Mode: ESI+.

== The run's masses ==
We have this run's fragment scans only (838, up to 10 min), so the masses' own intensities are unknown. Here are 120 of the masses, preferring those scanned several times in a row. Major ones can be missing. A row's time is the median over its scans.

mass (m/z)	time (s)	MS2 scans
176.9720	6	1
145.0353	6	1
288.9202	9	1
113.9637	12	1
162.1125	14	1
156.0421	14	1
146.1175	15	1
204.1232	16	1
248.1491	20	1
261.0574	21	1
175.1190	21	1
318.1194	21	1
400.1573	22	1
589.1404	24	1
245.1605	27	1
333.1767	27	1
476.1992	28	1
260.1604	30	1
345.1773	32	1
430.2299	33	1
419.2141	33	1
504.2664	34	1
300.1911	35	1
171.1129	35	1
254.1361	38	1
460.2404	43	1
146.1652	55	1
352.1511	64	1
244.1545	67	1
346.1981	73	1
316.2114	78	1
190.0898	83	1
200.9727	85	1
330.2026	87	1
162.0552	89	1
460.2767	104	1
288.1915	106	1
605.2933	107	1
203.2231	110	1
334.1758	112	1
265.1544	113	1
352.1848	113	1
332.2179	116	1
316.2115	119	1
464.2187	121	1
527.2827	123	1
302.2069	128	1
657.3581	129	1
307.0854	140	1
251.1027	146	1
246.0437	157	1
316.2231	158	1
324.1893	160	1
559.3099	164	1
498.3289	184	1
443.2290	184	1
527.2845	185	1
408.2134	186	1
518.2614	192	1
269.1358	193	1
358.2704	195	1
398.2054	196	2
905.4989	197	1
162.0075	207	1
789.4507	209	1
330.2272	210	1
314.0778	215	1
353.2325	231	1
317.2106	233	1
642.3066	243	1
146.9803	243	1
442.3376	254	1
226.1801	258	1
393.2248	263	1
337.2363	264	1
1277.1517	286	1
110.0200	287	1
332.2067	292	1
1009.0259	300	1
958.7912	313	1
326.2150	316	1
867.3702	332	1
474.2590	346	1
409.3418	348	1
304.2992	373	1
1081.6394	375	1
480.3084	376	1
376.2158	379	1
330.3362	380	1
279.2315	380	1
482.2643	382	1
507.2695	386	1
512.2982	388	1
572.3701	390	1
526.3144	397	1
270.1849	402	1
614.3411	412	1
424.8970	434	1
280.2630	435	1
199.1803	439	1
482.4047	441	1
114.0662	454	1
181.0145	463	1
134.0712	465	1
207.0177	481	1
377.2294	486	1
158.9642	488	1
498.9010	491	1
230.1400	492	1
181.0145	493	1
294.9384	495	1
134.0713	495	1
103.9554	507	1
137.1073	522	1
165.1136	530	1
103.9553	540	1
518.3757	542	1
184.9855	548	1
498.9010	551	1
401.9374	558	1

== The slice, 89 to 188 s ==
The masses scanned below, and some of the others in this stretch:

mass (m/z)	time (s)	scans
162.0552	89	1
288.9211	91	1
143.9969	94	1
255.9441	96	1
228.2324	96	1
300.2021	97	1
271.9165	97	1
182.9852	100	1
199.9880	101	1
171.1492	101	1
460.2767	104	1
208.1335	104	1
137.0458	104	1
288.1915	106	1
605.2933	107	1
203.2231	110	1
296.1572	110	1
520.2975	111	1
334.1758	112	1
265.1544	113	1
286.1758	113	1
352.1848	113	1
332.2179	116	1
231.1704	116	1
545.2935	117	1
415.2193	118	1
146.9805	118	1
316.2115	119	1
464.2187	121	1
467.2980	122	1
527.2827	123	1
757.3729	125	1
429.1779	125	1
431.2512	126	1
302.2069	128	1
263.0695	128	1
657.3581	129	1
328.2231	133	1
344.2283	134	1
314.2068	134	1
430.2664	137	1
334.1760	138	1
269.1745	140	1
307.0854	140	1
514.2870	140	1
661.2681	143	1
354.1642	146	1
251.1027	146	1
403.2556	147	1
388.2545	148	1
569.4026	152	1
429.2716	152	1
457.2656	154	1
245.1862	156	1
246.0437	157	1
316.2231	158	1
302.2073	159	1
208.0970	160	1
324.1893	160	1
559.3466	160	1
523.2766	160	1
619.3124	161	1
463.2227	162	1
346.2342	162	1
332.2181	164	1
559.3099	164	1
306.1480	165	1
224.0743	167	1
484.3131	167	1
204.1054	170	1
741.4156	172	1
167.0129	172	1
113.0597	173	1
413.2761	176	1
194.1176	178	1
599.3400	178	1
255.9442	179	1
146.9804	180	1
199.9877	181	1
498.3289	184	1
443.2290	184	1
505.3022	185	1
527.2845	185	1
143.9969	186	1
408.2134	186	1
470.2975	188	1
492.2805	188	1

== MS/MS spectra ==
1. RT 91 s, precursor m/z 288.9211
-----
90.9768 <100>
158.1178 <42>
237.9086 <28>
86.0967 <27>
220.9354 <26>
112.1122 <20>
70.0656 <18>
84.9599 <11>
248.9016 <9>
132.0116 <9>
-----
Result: Reads as inorganic or metal-containing ion. This scan alone may not settle the call.

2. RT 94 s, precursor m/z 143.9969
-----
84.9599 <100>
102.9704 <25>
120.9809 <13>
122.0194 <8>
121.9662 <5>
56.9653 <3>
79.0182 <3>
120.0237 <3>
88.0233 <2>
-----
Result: Reads as inorganic or metal-containing ion.

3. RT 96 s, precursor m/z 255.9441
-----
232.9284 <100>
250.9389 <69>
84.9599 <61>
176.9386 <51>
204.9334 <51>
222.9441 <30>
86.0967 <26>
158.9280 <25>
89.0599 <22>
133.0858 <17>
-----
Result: Reads as inorganic or metal-containing ion.

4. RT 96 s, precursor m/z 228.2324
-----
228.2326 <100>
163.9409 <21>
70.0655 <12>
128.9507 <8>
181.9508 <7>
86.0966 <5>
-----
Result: Reads as inorganic or metal-containing ion. This scan alone may not settle the call.

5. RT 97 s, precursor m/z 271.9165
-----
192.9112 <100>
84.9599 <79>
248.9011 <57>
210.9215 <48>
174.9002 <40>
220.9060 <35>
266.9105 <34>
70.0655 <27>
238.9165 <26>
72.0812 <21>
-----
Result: Reads as inorganic or metal-containing ion.

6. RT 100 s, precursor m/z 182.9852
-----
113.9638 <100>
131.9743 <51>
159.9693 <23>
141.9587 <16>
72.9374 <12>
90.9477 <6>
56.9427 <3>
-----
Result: Reads as inorganic or metal-containing ion.

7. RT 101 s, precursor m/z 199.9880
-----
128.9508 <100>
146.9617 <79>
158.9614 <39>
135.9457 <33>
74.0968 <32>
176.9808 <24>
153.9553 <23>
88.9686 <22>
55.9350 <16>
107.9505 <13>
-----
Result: Reads as inorganic or metal-containing ion.

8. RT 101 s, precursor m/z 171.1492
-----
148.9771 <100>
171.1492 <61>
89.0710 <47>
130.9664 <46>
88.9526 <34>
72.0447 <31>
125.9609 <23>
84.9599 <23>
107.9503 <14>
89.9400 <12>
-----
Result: Best ion formula, uncertain: C9H19N2O+. Some main peaks are unassigned, so the spectrum may be mixed.

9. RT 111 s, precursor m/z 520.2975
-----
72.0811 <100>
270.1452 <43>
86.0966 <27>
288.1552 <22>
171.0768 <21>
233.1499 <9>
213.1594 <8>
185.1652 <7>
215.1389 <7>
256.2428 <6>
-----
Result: [M+H]+ of C22H41N5O9; a weak lead is Seryl-Threonyl-Valyl-Leucyl-Threonine, CC(C)CC(NC(=O)C(NC(=O)C(NC(=O)C(N)CO)C(C)O)C(C)C)C(=O)NC(C(=O)O)C(C)O or something close to it. Likely class: Carboxylic acids and derivatives.
Fragment ions: 72.0811 C4H10N+; 86.0966 C5H12N+; 171.0768 C7H11N2O3+; 185.1652 C10H21N2O+; 213.1594 C11H21N2O2+; 215.1389 C10H19N2O3+; 233.1499 C10H21N2O4+; 270.1452 C12H20N3O4+; 288.1552 C12H22N3O5+

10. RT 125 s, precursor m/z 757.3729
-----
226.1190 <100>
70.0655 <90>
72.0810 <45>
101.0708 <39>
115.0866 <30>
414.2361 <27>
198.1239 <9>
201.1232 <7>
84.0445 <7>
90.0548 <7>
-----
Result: Low-mass fragments fit 115.0866 C5H11N2O+, 101.0708 C4H9N2O+, 90.0548 C3H8NO2+, 84.0445 C4H6NO+, 72.0810 C4H10N+, 70.0655 C4H8N+.

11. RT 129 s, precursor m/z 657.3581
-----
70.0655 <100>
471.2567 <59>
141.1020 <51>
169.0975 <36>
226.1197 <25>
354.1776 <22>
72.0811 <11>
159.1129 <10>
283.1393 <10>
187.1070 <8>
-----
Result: Low-mass fragments fit 169.0975 C8H13N2O2+, 159.1129 C7H15N2O2+, 141.1020 C7H13N2O+, 72.0811 C4H10N+, 70.0655 C4H8N+.

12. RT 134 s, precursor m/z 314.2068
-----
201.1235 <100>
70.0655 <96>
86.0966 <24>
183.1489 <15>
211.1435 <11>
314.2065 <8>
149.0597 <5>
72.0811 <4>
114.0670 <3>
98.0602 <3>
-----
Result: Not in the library, but it fragments like diprotin A (CCC(C)C(N)C(=O)N1CCCC1C(=O)NC(C(=O)O)C(C)CC) offset by -28.0313 = -C2H4. (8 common, 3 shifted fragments) So [M+H]+ of C15H27N3O4.
Fragment ions: 70.0655 C4H8N+; 72.0811 C4H10N+; 86.0966 C5H12N+; 98.0602 C5H8NO+; 183.1489 C10H19N2O+ (loss of C5H9NO3); 201.1235 C9H17N2O3+ (loss of C6H11NO); 211.1435 C11H19N2O2+ (loss of C4H9NO2); 314.2065 precursor

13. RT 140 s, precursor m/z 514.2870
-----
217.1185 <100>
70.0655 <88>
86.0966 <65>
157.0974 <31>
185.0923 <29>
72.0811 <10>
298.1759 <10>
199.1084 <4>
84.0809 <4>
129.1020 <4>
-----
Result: Ion C23H40N5O8+, likely [M+H]+ of C23H39N5O8; structure open. Likely class: Polypeptides.
Fragment ions: 70.0655 C4H8N+; 72.0811 C4H10N+; 86.0966 C5H12N+; 157.0974 C7H13N2O2+; 185.0923 C8H13N2O3+; 217.1185 C9H17N2O4+; 298.1759 C14H24N3O4+

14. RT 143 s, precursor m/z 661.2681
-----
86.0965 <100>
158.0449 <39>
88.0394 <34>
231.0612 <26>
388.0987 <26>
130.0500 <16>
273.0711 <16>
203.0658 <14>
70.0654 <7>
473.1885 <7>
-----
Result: Low-mass fragments fit 158.0449 C6H8NO4+, 130.0500 C5H8NO3+, 88.0394 C3H6NO2+, 86.0965 C5H12N+, 70.0654 C4H8N+.

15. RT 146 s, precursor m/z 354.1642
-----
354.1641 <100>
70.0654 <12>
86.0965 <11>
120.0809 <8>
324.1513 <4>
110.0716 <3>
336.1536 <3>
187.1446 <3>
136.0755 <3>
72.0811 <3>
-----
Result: Mass differences fit H2O to 336.1536. Low-mass fragments fit 136.0755 C8H10NO+, 120.0809 C8H10N+, 110.0716 C5H8N3+, 86.0965 C5H12N+, 72.0811 C4H10N+, 70.0654 C4H8N+.

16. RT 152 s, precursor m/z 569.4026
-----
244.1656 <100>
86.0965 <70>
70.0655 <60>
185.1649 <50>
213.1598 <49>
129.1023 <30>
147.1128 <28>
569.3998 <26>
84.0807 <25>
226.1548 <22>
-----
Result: Ion C28H53N6O6+, likely [M+H]+ of C28H52N6O6; structure open.
Fragment ions: 70.0655 C4H8N+; 84.0807 C5H10N+; 86.0965 C5H12N+; 129.1023 C6H13N2O+; 147.1128 C6H15N2O2+; 185.1649 C10H21N2O+; 213.1598 C11H21N2O2+; 226.1548 C11H20N3O2+; 244.1656 C11H22N3O3+; 569.3998 precursor

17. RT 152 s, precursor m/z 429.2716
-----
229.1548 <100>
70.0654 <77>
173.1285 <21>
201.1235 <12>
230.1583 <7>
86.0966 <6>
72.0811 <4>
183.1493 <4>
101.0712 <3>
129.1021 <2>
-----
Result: Ion C20H37N4O6+, likely [M+H]+ of C20H36N4O6; structure open.
Fragment ions: 70.0654 C4H8N+; 72.0811 C4H10N+; 86.0966 C5H12N+; 173.1285 C8H17N2O2+; 201.1235 C9H17N2O3+; 229.1548 C11H21N2O3+
Possible structures for C20H36N4O6 [M+H]+ (probability): CCC(C)C(NC(=O)C1CCCN1C(=O)C(NC(=O)C(N)C(C)O)C(C)C)C(=O)O (in silico), p=0.09; CC(C)CC(NC(=O)C1CCCN1C(=O)C(NC(=O)C(N)C(C)O)C(C)C)C(=O)O (in silico), p=0.03; something else, p=0.88

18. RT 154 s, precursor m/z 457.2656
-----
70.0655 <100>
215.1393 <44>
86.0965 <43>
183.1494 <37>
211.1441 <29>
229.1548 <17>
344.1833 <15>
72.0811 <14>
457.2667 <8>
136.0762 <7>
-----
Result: Ion C21H37N4O7+, likely [M+H]+ of C21H36N4O7; structure open. Likely class: Polypeptides.
Fragment ions: 70.0655 C4H8N+; 72.0811 C4H10N+; 86.0965 C5H12N+; 136.0762 C8H10NO+; 183.1494 C10H19N2O+; 211.1441 C11H19N2O2+; 215.1393 C10H19N2O3+; 229.1548 C11H21N2O3+; 457.2667 precursor
Possible structures for C21H36N4O7 [M+H]+ (probability): CC(C)CC(NC(=O)C1CCCN1)C(=O)NC(CCC(=O)O)C(=O)NC(C(=O)O)C(C)C (in silico), p=0.09; CCC(C)C(NC(=O)C1CCCN1)C(=O)NC(CCC(=O)O)C(=O)NC(C(=O)O)C(C)C (in silico), p=0.05; something else, p=0.86

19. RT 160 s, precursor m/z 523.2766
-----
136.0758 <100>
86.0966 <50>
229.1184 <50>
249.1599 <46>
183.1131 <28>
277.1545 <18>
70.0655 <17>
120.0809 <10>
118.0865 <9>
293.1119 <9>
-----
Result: Ion C25H39N4O8+, likely [M+H]+ of C25H38N4O8; structure open. Likely class: Polypeptides.
Fragment ions: 70.0655 C4H8N+; 86.0966 C5H12N+; 118.0865 C5H12NO2+; 120.0809 C8H10N+; 136.0758 C8H10NO+; 183.1131 C9H15N2O2+; 229.1184 C10H17N2O4+; 249.1599 C14H21N2O2+; 277.1545 C15H21N2O3+
Possible structures for C25H38N4O8 [M+H]+ (probability): CC(C)CC(NC(=O)C(N)Cc1ccc(O)cc1)C(=O)NC(CCC(=O)O)C(=O)NC(C(=O)O)C(C)C (in silico), p=0.08; CCC(C)C(NC(=O)C(N)Cc1ccc(O)cc1)C(=O)NC(CCC(=O)O)C(=O)NC(C(=O)O)C(C)C (in silico), p=0.05; something else, p=0.87

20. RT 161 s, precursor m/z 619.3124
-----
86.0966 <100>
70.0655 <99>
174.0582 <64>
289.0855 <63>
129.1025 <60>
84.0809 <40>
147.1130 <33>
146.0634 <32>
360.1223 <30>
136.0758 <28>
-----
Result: Ion C26H47N6O9S+, likely [M+H]+ of C26H46N6O9S; structure open.
Fragment ions: 70.0655 C4H8N+; 84.0809 C5H10N+; 86.0966 C5H12N+; 129.1025 C6H13N2O+; 136.0758 C8H10NO+; 146.0634 C6H12NOS+; 147.1130 C6H15N2O2+; 174.0582 C7H12NO2S+; 360.1223 C14H22N3O6S+
Possible structures for C26H46N6O9S [M+H]+ (probability): CCC(C)C(NC(=O)C(C)NC(=O)C(CC(=O)O)NC(=O)C(CCSC)NC(C)=O)C(=O)NC(CCCCN)C(=O)O (in silico), p=0.15; something else, p=0.85

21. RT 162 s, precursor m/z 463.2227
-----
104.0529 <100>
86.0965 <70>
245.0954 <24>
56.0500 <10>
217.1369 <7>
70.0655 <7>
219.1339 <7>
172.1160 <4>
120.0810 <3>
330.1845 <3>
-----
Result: Composition C19H35N4O7S+; not identified further.
Fragment ions: 56.0500 C3H6N+; 70.0655 C4H8N+; 86.0965 C5H12N+; 104.0529 C4H10NS+; 217.1369 C10H21N2OS+; 219.1339 C9H19N2O4+

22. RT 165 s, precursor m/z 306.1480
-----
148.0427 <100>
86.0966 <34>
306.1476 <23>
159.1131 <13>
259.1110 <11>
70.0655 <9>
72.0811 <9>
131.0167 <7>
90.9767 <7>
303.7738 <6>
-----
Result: Candidate ion formulas, none certain: C12H24N3O4S+ 0.77. The first would be C12H23N3O4S as [M+H]+. If C12H24N3O4S+: fragment formulas: 259.1110 C11H19N2O3S+, 159.1131 C7H15N2O2+, 148.0427 C5H10NO2S+, 131.0167 C5H7O2S+, 86.0966 C5H12N+, 72.0811 C4H10N+, 70.0655 C4H8N+.

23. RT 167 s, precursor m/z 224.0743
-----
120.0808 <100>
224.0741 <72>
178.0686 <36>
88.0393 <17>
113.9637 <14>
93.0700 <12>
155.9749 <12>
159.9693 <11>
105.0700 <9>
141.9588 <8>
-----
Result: Ion C11H14NO2S+, likely [M+H]+ of C11H13NO2S; structure open. Likely class: Carboxylic acids and derivatives.
Fragment ions: 88.0393 C3H6NO2+ (loss of C8H8S); 93.0700 C7H9+ (loss of C4H5NO2S); 105.0700 C8H9+ (loss of C3H5NO2S); 113.9637 C3NO2S+ (loss of C8H14); 120.0808 C8H10N+ (loss of C3H4O2S); 178.0686 C10H12NS+ (loss of CH2O2); 224.0741 precursor
Possible structures for C11H13NO2S [M+H]+ (probability): 2-(4-methylphenyl)-1,3-thiazolidine-4-carboxylic acid, Cc1ccc(C2NC(C(=O)O)CS2)cc1, p=0.40; 2-(2-methylphenyl)-1,3-thiazolidine-4-carboxylic acid, Cc1ccccc1C1NC(C(=O)O)CS1, p=0.05; 2-(3-methylphenyl)-1,3-thiazolidine-4-carboxylic acid, Cc1cccc(C2NC(C(=O)O)CS2)c1, p=0.05; something else, p=0.50

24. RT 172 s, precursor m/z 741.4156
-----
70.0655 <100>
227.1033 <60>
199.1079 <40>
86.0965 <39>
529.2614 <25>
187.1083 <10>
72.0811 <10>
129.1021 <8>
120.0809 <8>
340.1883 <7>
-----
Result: Ion C33H57N8O11+, likely [M+H]+ of C33H56N8O11; structure open.
Fragment ions: 70.0655 C4H8N+; 72.0811 C4H10N+; 86.0965 C5H12N+; 120.0809 C8H10N+; 129.1021 C6H13N2O+; 187.1083 C8H15N2O3+; 199.1079 C9H15N2O3+; 529.2614 C22H37N6O9+

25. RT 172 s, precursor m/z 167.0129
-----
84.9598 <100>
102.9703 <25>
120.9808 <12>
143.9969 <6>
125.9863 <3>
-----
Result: Reads as inorganic or metal-containing ion.

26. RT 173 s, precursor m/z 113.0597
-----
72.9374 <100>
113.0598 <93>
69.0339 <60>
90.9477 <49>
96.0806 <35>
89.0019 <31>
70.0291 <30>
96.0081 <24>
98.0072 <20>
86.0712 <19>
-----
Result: Composition C6H9O2+; not identified further. Some main peaks are unassigned, so the spectrum may be mixed.

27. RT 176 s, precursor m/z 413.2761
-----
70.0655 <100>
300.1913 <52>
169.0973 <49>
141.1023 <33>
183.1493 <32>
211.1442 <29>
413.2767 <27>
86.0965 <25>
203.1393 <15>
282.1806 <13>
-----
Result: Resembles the [M+H]+ spectrum of diprotin A (CCC(C)C(N)C(=O)N1CCCC1C(=O)NC(C(=O)O)C(C)CC, m/z 342.2387); the precursor differs by +C3H5NO. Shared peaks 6, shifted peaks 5. Formula C20H36N4O5, [M+H]+. The scaffold is a hypothesis.
Fragment ions: 70.0655 C4H8N+; 86.0965 C5H12N+; 141.1023 C7H13N2O+; 169.0973 C8H13N2O2+; 183.1493 C10H19N2O+; 203.1393 C9H19N2O3+; 211.1442 C11H19N2O2+; 282.1806 C14H24N3O3+ (loss of C6H13NO2); 300.1913 C14H26N3O4+ (loss of C6H11NO); 413.2767 precursor

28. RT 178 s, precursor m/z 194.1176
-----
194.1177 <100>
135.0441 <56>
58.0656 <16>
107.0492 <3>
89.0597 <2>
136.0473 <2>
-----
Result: Tentatively (4-carboxyphenyl)methyl-trimethylazanium, C[N+](C)(C)Cc1ccc(C(=O)O)cc1 (C11H16NO2, [M]+).
Fragment ions: 58.0656 C3H8N+ (loss of C8H8O2); 107.0492 C7H7O+ (loss of C4H9NO); 135.0441 C8H7O2+ (loss of C3H9N); 194.1177 precursor
Possible structures for C11H16NO2 [M]+ (probability): (4-carboxyphenyl)methyl-trimethylazanium, C[N+](C)(C)Cc1ccc(C(=O)O)cc1, p=0.58; (3-carboxyphenyl)methyl-trimethylazanium, C[N+](C)(C)Cc1cccc(C(=O)O)c1, p=0.06; something else, p=0.36

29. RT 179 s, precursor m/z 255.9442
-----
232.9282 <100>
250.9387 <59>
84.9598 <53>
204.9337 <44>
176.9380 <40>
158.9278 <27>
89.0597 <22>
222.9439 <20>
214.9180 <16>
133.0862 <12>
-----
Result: Reads as inorganic or metal-containing ion.

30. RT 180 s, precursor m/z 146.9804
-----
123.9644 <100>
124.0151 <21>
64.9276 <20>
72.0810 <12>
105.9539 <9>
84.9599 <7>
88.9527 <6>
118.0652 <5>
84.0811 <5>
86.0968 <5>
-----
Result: Not annotated.

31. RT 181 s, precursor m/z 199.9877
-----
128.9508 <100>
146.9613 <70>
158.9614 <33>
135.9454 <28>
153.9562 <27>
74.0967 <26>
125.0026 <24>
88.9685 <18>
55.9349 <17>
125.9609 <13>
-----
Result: Reads as inorganic or metal-containing ion.

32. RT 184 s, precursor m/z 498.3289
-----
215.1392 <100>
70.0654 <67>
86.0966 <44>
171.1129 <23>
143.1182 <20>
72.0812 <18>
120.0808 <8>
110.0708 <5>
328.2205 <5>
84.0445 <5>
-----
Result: Ion C24H44N5O6+, likely [M+H]+ of C24H43N5O6; structure open.
Fragment ions: 70.0654 C4H8N+; 72.0812 C4H10N+; 84.0445 C4H6NO+; 86.0966 C5H12N+; 110.0708 C5H8N3+; 120.0808 C8H10N+; 143.1182 C7H15N2O+; 171.1129 C8H15N2O2+; 215.1392 C10H19N2O3+; 328.2205 C11H30N5O6+ (loss of C13H14)

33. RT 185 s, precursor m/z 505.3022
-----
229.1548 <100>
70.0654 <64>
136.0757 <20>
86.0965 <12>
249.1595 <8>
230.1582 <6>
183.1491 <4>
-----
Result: [M+H]+ of C26H40N4O6; a weak lead is CCC(C)C(NC(=O)C1CCCN1C(=O)C(NC(=O)C(N)Cc1ccc(O)cc1)C(C)CC)C(=O)O or something close to it.
Fragment ions: 70.0654 C4H8N+; 86.0965 C5H12N+; 136.0757 C8H10NO+; 183.1491 C10H19N2O+; 229.1548 C11H21N2O3+; 249.1595 C14H21N2O2+

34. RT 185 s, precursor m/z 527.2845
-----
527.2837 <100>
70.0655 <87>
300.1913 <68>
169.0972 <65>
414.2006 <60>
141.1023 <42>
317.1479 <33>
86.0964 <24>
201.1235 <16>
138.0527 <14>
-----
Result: Comes out with scan 33, and together they fit one molecule, C26H40N4O6, as [M+H]+ there and [M+Na]+ here. [M+Na]+ of C26H40N4O6; a weak lead is CCC(C)C(NC(=O)C1CCCN1C(=O)C(NC(=O)C(N)Cc1ccc(O)cc1)C(C)CC)C(=O)O or something close to it. Another ion of the same compound would help confirm this.
Fragment ions: 70.0655 C4H8N+; 86.0964 C5H12N+; 138.0527 C5H9NNaO2+; 141.1023 C7H13N2O+; 169.0972 C8H13N2O2+; 201.1235 C9H17N2O3+; 300.1913 C14H26N3O4+; 317.1479 C15H22N2NaO4+; 414.2006 C20H29N3NaO5+ (loss of C6H11NO); 527.2837 precursor

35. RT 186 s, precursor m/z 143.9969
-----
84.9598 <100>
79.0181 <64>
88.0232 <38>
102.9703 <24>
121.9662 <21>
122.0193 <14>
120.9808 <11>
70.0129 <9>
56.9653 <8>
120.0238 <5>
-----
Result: Reads as inorganic or metal-containing ion. This scan alone may not settle the call.

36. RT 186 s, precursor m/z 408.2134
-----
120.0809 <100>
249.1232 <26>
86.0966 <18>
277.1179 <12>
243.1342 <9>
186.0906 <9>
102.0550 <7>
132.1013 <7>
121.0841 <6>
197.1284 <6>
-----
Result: Ion C20H30N3O6+, likely [M+H]+ of C20H29N3O6; structure open. Likely class: Polypeptides.
Fragment ions: 86.0966 C5H12N+; 102.0550 C4H8NO2+; 120.0809 C8H10N+; 132.1013 C6H14NO2+; 186.0906 C12H12NO+; 197.1284 C10H17N2O2+; 243.1342 C11H19N2O4+ (loss of C9H11NO2); 249.1232 C13H17N2O3+ (loss of C7H13NO3); 277.1179 C14H17N2O4+ (loss of C6H13NO2)
Possible structures for C20H29N3O6 [M+H]+ (probability): Glu-Phe-Ile, CCC(C)C(NC(=O)C(Cc1ccccc1)NC(=O)C(N)CCC(=O)O)C(=O)O, p=0.10; Glu-Ile-Phe, CCC(C)C(NC(=O)C(N)CCC(=O)O)C(=O)NC(Cc1ccccc1)C(=O)O, p=0.07; something else, p=0.83

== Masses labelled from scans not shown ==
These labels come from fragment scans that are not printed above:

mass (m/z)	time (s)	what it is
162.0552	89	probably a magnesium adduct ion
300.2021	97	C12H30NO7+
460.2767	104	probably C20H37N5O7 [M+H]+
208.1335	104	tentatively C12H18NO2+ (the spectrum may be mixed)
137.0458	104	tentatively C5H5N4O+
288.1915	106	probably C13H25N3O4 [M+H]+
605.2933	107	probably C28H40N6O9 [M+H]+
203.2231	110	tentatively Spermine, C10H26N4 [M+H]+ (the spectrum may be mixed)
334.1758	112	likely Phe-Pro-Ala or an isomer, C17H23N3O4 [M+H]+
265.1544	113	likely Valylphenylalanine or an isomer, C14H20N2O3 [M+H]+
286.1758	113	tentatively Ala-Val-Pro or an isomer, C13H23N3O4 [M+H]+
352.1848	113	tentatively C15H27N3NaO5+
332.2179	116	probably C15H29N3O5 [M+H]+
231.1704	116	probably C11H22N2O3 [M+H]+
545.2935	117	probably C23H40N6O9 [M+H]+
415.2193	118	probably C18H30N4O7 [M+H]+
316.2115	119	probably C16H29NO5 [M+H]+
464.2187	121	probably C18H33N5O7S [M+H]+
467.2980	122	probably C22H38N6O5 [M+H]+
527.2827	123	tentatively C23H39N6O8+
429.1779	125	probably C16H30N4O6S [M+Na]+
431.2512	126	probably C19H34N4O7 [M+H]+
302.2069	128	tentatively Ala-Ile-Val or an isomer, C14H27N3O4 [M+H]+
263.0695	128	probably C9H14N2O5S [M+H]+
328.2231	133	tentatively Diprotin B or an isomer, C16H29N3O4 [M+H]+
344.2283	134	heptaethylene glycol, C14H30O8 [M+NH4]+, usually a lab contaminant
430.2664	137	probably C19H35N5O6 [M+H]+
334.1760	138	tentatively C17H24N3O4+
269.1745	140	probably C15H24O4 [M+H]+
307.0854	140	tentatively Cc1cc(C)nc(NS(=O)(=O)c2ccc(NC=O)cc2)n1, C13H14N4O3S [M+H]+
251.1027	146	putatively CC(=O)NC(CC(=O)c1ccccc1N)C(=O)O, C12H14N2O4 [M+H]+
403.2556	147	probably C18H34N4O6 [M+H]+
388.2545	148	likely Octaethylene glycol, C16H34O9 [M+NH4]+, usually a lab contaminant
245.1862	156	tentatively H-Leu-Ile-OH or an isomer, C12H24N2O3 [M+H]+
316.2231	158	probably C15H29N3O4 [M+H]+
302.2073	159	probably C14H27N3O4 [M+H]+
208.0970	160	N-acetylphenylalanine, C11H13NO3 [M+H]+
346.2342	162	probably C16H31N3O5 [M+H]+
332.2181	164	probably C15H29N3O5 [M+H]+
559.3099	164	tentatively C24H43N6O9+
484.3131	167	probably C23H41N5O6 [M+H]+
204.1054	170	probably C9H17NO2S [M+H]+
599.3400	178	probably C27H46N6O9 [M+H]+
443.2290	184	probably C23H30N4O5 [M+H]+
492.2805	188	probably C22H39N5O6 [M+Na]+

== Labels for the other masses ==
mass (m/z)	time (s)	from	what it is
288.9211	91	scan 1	probably an inorganic or metal-containing ion
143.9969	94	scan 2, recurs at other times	probably an inorganic or metal-containing ion (perhaps background, or a peak's tail)
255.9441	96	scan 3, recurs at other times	probably an inorganic or metal-containing ion (perhaps background, or a peak's tail)
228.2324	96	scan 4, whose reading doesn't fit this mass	no label
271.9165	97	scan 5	probably an inorganic or metal-containing ion
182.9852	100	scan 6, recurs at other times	probably an inorganic or metal-containing ion (perhaps background, or a peak's tail)
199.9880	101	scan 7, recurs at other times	probably an inorganic or metal-containing ion (perhaps background, or a peak's tail)
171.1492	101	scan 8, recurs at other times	tentatively C9H19N2O+ (the spectrum may be mixed) (perhaps background, or a peak's tail)
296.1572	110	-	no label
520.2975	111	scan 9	tentatively Seryl-Threonyl-Valyl-Leucyl-Threonine or an isomer, C22H41N5O9 [M+H]+
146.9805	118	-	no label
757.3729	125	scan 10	no label
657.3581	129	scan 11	no label
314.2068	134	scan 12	probably C15H27N3O4 [M+H]+
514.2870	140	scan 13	probably C23H39N5O8 [M+H]+
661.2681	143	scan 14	no label
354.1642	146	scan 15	no label
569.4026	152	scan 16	probably C28H52N6O6 [M+H]+
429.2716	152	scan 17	probably C20H36N4O6 [M+H]+
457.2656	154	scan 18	probably C21H36N4O7 [M+H]+
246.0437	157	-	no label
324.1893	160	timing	probably [M+Na]+ of the molecule that gives 302.2073 (C14H27N3O4)
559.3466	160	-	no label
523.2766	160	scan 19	probably C25H38N4O8 [M+H]+
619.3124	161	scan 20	probably C26H46N6O9S [M+H]+
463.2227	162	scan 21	C19H35N4O7S+
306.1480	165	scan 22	no label
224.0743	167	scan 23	probably C11H13NO2S [M+H]+
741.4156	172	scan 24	probably C33H56N8O11 [M+H]+
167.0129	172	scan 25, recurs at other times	probably an inorganic or metal-containing ion (perhaps background, or a peak's tail)
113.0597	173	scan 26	probably C6H9O2+ (the spectrum may be mixed)
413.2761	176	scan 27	probably C20H36N4O5 [M+H]+
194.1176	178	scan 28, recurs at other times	tentatively (4-carboxyphenyl)methyl-trimethylazanium, C11H16NO2 [M]+, usually a lab contaminant (perhaps background, or a peak's tail)
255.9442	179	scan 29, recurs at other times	probably an inorganic or metal-containing ion (perhaps background, or a peak's tail)
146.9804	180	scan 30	no label
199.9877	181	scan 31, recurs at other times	probably an inorganic or metal-containing ion (perhaps background, or a peak's tail)
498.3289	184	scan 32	probably C24H43N5O6 [M+H]+
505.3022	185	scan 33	tentatively CCC(C)C(NC(=O)C1CCCN1C(=O)C(NC(=O)C(N)Cc1ccc(O)cc1)C(C)CC)C(=O)O or an isomer, C26H40N4O6 [M+H]+
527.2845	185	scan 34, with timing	probably [M+Na]+ of the molecule that gives 505.3022 (C26H40N4O6)
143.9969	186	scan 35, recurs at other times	probably an inorganic or metal-containing ion (perhaps background, or a peak's tail)
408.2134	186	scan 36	probably C20H29N3O6 [M+H]+
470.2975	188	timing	probably [M+H]+ of the molecule that gives 492.2805 (C22H39N5O6)

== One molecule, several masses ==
- At 159 s, 2 masses probably come from one molecule, C14H27N3O4: 302.2073 [M+H]+ and 324.1893 [M+Na]+.
- At 185 s, 2 masses probably come from one molecule, tentatively CCC(C)C(NC(=O)C1CCCN1C(=O)C(NC(=O)C(N)Cc1ccc(O)cc1)C(C)CC)C(=O)O or an isomer (C26H40N4O6): 505.3022 [M+H]+ and 527.2845 [M+Na]+.
- At 188 s, 2 masses probably come from one molecule, C22H39N5O6: 492.2805 [M+Na]+ and 470.2975 [M+H]+.